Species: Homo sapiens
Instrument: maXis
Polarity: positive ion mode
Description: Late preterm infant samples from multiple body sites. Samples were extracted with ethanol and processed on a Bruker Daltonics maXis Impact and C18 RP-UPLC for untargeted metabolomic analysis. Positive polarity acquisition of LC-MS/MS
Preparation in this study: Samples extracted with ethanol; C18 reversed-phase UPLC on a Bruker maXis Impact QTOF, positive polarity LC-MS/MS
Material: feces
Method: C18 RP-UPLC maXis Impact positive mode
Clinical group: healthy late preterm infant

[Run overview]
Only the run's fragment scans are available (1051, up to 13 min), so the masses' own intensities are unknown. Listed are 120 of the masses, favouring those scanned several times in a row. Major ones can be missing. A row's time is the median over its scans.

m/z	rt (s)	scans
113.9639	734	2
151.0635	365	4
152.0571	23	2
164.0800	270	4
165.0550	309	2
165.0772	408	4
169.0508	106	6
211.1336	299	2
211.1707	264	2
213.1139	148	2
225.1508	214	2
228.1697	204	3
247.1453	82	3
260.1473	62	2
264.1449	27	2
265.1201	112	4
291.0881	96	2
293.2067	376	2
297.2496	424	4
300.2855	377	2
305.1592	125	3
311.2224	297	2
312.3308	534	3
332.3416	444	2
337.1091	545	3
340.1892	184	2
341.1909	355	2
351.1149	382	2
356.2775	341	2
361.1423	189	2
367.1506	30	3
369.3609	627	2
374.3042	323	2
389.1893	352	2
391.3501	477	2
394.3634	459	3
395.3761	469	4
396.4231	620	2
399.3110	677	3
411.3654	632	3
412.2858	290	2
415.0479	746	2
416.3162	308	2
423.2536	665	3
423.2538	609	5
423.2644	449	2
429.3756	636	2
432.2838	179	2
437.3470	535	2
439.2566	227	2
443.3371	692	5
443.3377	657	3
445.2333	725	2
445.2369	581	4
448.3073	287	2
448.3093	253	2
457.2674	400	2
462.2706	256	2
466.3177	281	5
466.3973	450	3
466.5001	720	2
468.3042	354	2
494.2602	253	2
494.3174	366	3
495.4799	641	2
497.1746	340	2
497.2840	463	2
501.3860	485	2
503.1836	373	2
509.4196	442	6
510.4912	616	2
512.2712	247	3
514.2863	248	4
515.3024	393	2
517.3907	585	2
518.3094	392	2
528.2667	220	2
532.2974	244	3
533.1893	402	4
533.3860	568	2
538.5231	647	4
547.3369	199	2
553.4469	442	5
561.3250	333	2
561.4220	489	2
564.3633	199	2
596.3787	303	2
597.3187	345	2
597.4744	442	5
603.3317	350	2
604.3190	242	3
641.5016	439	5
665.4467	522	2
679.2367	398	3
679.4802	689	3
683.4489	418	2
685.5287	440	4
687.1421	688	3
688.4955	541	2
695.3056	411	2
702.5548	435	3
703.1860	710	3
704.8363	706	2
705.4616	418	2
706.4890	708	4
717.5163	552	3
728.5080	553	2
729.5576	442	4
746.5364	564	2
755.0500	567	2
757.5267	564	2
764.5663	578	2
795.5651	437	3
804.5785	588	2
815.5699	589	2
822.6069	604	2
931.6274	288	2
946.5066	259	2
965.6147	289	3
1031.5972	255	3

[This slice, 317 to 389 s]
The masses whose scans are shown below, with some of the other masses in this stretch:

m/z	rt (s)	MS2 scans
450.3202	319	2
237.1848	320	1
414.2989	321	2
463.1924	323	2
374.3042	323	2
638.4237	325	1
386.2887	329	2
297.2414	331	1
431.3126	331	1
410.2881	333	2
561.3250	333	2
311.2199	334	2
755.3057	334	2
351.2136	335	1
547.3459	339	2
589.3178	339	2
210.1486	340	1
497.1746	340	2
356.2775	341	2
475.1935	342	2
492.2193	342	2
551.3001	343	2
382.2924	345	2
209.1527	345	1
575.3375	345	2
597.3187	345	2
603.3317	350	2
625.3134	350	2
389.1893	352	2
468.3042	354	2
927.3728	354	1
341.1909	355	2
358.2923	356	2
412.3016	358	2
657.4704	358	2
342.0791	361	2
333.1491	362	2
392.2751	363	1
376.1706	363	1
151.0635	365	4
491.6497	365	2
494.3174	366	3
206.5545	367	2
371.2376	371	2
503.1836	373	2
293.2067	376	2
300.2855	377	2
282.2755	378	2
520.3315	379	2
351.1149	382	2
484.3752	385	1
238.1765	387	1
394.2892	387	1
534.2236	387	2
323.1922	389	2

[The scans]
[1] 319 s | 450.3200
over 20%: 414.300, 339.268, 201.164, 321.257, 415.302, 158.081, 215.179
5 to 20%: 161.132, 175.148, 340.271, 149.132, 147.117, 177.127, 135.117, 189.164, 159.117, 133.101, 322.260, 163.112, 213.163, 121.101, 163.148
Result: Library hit: Glycoursodeoxycholic acid; C26H43NO5; [M+H]+; CC(CCC(=O)NCC(=O)O)C1CCC2C3C(O)CC4CC(O)CCC4(C)C3CCC12C. Could also be glycodeoxycholic acid (CC(CCC(=O)NCC(=O)O)C1CCC2C3CCC4CC(O)CCC4(C)C3CC(O)C12C).
Assigned peaks: 121.101 C9H13+; 133.101 C10H13+; 135.117 C10H15+; 147.117 C11H15+; 149.132 C11H17+; 158.081 C7H12NO3+; 159.117 C12H15+; 161.132 C12H17+; 163.112 C11H15O+; 163.148 C12H19+; 175.148 C13H19+; 177.127 C12H17O+; 189.164 C14H21+; 201.164 C15H21+; 213.163 C16H21+; 215.179 C16H23+; 321.257 C24H33+; 339.268 C24H35O+; 414.300 C26H40NO3+ (loss of 2 H2O)

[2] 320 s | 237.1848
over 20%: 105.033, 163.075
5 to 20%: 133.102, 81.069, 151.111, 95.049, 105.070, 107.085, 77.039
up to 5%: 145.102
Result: Likely formula C15H24O2 ([M+H]+, ion C15H25O2+). This scan alone may not settle the call. Estimated probability 0.86.
Assigned peaks: 77.039 C6H5+; 81.069 C6H9+; 95.049 C6H7O+; 105.033 C7H5O+; 105.070 C8H9+; 107.085 C8H11+; 133.102 C10H13+; 151.111 C10H15O+ (loss of C5H10O)

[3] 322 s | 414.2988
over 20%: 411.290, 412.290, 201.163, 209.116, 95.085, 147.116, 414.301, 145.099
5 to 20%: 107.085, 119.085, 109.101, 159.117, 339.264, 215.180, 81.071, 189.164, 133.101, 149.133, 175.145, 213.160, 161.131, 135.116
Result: Elutes with scan 1, and the two masses fit one molecule, C26H43NO5, as [M+H]+ there and [M+H-2H2O]+ here. The ion is then C26H40NO3+.
Assigned peaks: 81.071 C6H9+; 95.085 C7H11+; 107.085 C8H11+; 109.101 C8H13+; 119.085 C9H11+; 133.101 C10H13+; 135.116 C10H15+; 147.116 C11H15+; 149.133 C11H17+; 159.117 C12H15+; 189.164 C14H21+; 201.163 C15H21+; 215.180 C16H23+; 414.301 C26H40NO3+ precursor

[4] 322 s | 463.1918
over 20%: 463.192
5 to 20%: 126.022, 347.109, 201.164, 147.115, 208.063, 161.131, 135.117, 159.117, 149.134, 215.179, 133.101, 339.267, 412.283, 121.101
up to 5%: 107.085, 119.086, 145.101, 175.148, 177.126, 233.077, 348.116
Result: Tentative composition C22H32NaO9+. This scan alone may not settle the call. Estimated probability 0.70.
Assigned peaks: 119.086 C9H11+; 149.134 C11H17+; 177.126 C10H18NaO+; 233.077 C11H14NaO4+; 347.109 C16H20NaO7+; 463.192 C22H32NaO9+ precursor

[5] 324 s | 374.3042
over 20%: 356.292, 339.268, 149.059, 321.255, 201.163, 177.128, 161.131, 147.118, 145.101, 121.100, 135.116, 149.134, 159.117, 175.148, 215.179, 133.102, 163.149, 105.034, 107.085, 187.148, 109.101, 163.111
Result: Likely formula C24H41NO3 ([M+H-H2O]+, ion C24H40NO2+). This scan alone may not settle the call. Estimated probability 0.70.
Ranked candidates: CC(CCC(N)=O)C1CCC2C3CC=C4CC(O)CCC4(C)C3CCC12C as [M+H]+: 0.18; CC(CCC(N)=O)C1CCC2C3CC(O)C4CC(O)CCC4(C)C3CCC12C as [M+H-H2O]+ (in silico): 0.10; not listed: 0.72
Assigned peaks: 105.034 C7H5O+; 107.085 C8H11+; 109.101 C8H13+; 121.100 C9H13+; 133.102 C10H13+; 135.116 C10H15+; 145.101 C11H13+; 147.118 C11H15+; 149.059 C9H9O2+; 149.134 C11H17+; 159.117 C12H15+; 163.149 C12H19+; 175.148 C13H19+; 177.128 C12H17O+; 187.148 C14H19+; 215.179 C16H23+; 339.268 C24H35O+ (loss of H2O + NH3)

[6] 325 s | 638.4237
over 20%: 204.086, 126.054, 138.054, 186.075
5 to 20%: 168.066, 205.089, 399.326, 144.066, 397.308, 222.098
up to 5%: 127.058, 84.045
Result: Likely formula C35H59NO9 ([M+H]+, ion C35H60NO9+). Estimated probability 0.84.
Ranked candidates for C35H59NO9 [M+H]+: CC(=O)NC1C(OC2CC3CC(O)CCC3(C)C3CCC4(C)C(C(C)CCCC(C)C(=O)O)CCC4C23)OC(CO)C(O)C1O (in silico): 0.09; CC(=O)NC1C(OC2CCC3(C)C(C2)CC(O)C2C3CCC3(C)C(C(C)CCCC(C)C(=O)O)CCC23)OC(CO)C(O)C1O (in silico): 0.03; not listed: 0.88
Assigned peaks: 84.045 C4H6NO+; 126.054 C6H8NO2+; 138.054 C7H8NO2+; 144.066 C6H10NO3+; 168.066 C8H10NO3+; 186.075 C8H12NO4+; 204.086 C8H14NO5+; 222.098 C8H16NO6+; 399.326 C27H43O2+

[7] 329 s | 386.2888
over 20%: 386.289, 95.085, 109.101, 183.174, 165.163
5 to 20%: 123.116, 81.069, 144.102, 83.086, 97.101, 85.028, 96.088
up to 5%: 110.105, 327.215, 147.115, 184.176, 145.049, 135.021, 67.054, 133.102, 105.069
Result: Likely formula C21H39NO5 ([M+H]+, ion C21H40NO5+). Estimated probability 0.84.
Assigned peaks: 67.054 C5H7+; 81.069 C6H9+; 83.086 C6H11+; 85.028 C4H5O2+; 95.085 C7H11+; 97.101 C7H13+; 105.069 C8H9+; 109.101 C8H13+; 123.116 C9H15+; 133.102 C10H13+; 144.102 C7H14NO2+; 145.049 C6H9O4+; 183.174 C12H23O+; 386.289 C21H40NO5+ precursor

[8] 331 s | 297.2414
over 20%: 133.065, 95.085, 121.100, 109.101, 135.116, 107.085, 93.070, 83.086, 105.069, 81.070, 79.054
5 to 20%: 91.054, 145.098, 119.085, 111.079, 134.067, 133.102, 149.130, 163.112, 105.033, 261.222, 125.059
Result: Ion formula C18H33O3+; adduct and structure open. This scan alone may not settle the call. Estimated probability 0.96.
Assigned peaks: 79.054 C6H7+; 81.070 C6H9+; 83.086 C6H11+; 91.054 C7H7+; 93.070 C7H9+; 95.085 C7H11+; 105.033 C7H5O+; 105.069 C8H9+; 107.085 C8H11+; 109.101 C8H13+; 111.079 C7H11O+; 119.085 C9H11+; 125.059 C7H9O2+; 133.065 C9H9O+; 133.102 C10H13+; 135.116 C10H15+; 163.112 C11H15O+; 261.222 C18H29O+ (loss of 2 H2O)

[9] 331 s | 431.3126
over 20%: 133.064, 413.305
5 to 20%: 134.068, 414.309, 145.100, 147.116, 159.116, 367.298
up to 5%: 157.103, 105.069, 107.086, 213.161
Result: Tentative composition C27H43O4+. This scan alone may not settle the call. Estimated probability 0.79.
Assigned peaks: 107.086 C8H11+; 133.064 C9H9O+; 147.116 C11H15+; 157.103 C12H13+; 367.298 C26H39O+ (loss of CH2O2 + H2O); 413.305 C27H41O3+ (loss of H2O)

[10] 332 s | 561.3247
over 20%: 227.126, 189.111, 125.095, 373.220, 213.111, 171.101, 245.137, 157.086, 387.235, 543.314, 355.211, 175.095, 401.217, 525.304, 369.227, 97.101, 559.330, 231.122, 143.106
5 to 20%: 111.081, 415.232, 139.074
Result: Tentative composition C28H49O11+. This scan alone may not settle the call. Estimated probability 0.84.
Assigned peaks: 97.101 C7H13+; 111.081 C7H11O+; 125.095 C8H13O+; 143.106 C8H15O2+; 157.086 C8H13O3+; 171.101 C9H15O3+; 189.111 C9H17O4+; 213.111 C11H17O4+; 231.122 C11H19O5+; 245.137 C19H17+; 355.211 C19H31O6+; 369.227 C20H33O6+; 401.217 C20H33O8+; 415.232 C21H35O8+; 525.304 C28H45O9+ (loss of 2 H2O); 543.314 C28H47O10+ (loss of H2O)

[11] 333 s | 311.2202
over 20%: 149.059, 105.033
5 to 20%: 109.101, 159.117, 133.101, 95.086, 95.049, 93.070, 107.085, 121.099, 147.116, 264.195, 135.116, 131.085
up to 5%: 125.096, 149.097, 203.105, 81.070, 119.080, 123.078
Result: Tentative composition C18H31O4+. Estimated probability 0.82.
Assigned peaks: 81.070 C6H9+; 93.070 C7H9+; 95.049 C6H7O+; 95.086 C7H11+; 105.033 C7H5O+; 107.085 C8H11+; 109.101 C8H13+; 125.096 C8H13O+; 131.085 C10H11+; 133.101 C10H13+; 135.116 C10H15+; 147.116 C11H15+; 149.059 C9H9O2+; 149.097 C10H13O+; 159.117 C12H15+

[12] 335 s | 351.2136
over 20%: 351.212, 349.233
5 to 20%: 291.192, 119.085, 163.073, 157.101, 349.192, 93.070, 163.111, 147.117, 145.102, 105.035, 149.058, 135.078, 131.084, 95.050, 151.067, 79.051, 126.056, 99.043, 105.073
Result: Tentative composition C18H32NaO5+. This scan alone may not settle the call. Estimated probability 0.74.
Assigned peaks: 95.050 C6H7O+; 99.043 C3H8NaO2+; 105.035 C7H5O+; 135.078 C7H12NaO+; 145.102 C11H13+; 149.058 C7H10NaO2+; 163.073 C8H12NaO2+; 291.192 C16H28NaO3+ (loss of C2H4O2); 351.212 C18H32NaO5+ precursor

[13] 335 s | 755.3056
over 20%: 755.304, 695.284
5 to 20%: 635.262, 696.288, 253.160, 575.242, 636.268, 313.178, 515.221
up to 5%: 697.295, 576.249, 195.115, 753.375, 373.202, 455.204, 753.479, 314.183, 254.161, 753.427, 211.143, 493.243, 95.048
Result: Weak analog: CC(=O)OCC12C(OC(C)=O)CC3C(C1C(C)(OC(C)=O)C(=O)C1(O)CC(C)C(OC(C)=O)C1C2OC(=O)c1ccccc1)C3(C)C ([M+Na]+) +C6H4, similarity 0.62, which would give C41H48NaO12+. Mass differences fit C2H4O2 to 695.284, C6H12O6 to 575.242.

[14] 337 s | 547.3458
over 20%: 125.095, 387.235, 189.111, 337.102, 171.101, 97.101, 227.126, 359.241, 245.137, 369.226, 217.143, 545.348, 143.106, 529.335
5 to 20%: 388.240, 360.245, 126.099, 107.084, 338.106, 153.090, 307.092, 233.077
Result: Tentative composition C28H51O10+. This scan alone may not settle the call. Estimated probability 0.71.
Assigned peaks: 97.101 C7H13+; 107.084 C8H11+; 125.095 C8H13O+; 143.106 C8H15O2+; 189.111 C9H17O4+; 217.143 C11H21O4+; 245.137 C19H17+; 369.226 C20H33O6+; 529.335 C28H49O9+ (loss of H2O)

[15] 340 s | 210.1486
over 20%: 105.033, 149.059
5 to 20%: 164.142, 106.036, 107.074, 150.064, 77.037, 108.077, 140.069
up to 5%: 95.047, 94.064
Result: Tentative composition C12H20NO2+. This scan alone may not settle the call. Estimated probability 0.87.
Assigned peaks: 77.037 C6H5+; 105.033 C7H5O+

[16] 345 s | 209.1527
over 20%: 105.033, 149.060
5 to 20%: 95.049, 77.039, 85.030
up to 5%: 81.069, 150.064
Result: Tentative composition C13H21O2+. This scan alone may not settle the call. Estimated probability 0.85.
Assigned peaks: 77.039 C6H5+; 81.069 C6H9+; 85.030 C4H5O2+; 95.049 C6H7O+; 105.033 C7H5O+

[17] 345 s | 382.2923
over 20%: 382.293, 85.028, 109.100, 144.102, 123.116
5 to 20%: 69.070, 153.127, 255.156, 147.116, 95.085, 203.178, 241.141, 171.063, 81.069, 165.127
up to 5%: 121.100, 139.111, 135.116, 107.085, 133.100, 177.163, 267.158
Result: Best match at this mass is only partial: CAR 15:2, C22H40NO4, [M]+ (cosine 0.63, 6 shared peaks). Small ions: 69.070 C5H9+.

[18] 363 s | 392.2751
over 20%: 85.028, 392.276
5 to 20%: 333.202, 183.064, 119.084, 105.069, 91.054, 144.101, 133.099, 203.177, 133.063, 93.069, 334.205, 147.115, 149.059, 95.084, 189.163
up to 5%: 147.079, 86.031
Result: Tentative composition C21H39NNaO4+. Another ion of the same compound would help confirm this. Estimated probability 0.88.
Assigned peaks: 133.063 C7H10NaO+; 144.101 C7H14NO2+; 147.079 C8H12NaO+; 149.059 C7H10NaO2+; 183.064 C7H12NaO4+; 333.202 C18H30NaO4+ (loss of C3H9N); 392.276 C21H39NNaO4+ precursor

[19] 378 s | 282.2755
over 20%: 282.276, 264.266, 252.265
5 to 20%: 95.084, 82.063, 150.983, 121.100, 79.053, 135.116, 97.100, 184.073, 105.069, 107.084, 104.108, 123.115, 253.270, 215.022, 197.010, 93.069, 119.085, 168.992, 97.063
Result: Mass differences fit H2O to 264.266, CH2O to 252.265. Small ions: 104.108 C5H14NO+.

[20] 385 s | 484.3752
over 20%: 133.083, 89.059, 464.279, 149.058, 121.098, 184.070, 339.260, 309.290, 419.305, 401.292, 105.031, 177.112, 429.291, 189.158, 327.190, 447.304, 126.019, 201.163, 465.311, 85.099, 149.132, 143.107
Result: Small ions: 89.059 C4H9O2+.

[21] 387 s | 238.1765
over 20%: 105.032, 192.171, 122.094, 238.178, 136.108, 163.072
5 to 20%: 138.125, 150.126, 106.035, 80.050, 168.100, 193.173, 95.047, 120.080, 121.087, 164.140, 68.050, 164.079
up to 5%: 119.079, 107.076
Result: Candidate ion formulas, none certain: C9H24N3O4+, score 0.43. Mass differences fit CH2O2 to 192.171.

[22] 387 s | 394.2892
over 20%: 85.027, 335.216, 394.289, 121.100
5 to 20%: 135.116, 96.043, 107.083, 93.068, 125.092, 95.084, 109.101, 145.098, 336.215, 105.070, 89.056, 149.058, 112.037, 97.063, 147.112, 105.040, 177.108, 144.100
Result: Mass differences fit C3H9N to 335.216. Small ions: 147.112 C6H15N2O2+.

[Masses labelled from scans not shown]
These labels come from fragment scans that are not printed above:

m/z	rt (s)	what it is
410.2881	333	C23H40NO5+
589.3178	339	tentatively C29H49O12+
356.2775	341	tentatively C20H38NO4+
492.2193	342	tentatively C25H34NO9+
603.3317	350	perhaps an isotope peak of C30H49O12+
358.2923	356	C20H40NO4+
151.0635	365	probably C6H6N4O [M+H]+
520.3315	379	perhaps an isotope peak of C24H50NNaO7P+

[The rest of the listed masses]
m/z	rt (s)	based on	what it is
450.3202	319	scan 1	putatively Glycoursodeoxycholic acid or an isomer, C26H43NO5 [M+H]+
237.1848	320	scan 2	probably C15H24O2 [M+H]+
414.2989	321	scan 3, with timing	probably [M+H-2H2O]+ of the molecule that gives 450.3202 (putatively Glycoursodeoxycholic acid or an isomer)
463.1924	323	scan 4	tentatively C22H32NaO9+
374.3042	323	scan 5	probably C24H41NO3 [M+H-H2O]+
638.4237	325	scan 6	probably C35H59NO9 [M+H]+
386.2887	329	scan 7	probably C21H39NO5 [M+H]+
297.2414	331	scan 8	probably C18H33O3+
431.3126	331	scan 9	tentatively C27H43O4+
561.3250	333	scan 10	tentatively C28H49O11+
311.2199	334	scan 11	tentatively C18H31O4+
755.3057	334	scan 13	unassigned
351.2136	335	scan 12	tentatively C18H32NaO5+
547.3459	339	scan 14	tentatively C28H51O10+
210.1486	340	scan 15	tentatively C12H20NO2+
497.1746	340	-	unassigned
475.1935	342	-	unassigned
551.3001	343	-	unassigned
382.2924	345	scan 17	unassigned
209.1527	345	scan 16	tentatively C13H21O2+
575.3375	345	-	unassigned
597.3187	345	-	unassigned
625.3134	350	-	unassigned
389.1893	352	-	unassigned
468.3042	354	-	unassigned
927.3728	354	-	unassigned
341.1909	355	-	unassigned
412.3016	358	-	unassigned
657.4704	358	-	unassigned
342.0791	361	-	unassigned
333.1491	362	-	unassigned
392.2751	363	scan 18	tentatively C21H39NNaO4+
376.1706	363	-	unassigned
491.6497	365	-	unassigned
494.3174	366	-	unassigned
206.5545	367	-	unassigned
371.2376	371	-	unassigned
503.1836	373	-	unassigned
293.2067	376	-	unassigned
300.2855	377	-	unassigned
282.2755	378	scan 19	unassigned
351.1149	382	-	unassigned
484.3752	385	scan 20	unassigned
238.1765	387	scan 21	unassigned
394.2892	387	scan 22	unassigned
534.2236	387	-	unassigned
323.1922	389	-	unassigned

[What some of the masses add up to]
- At 319 s, 2 masses probably come from one molecule, putatively Glycoursodeoxycholic acid or an isomer (C26H43NO5): 450.3202 [M+H]+ and 414.2989 [M+H-2H2O]+.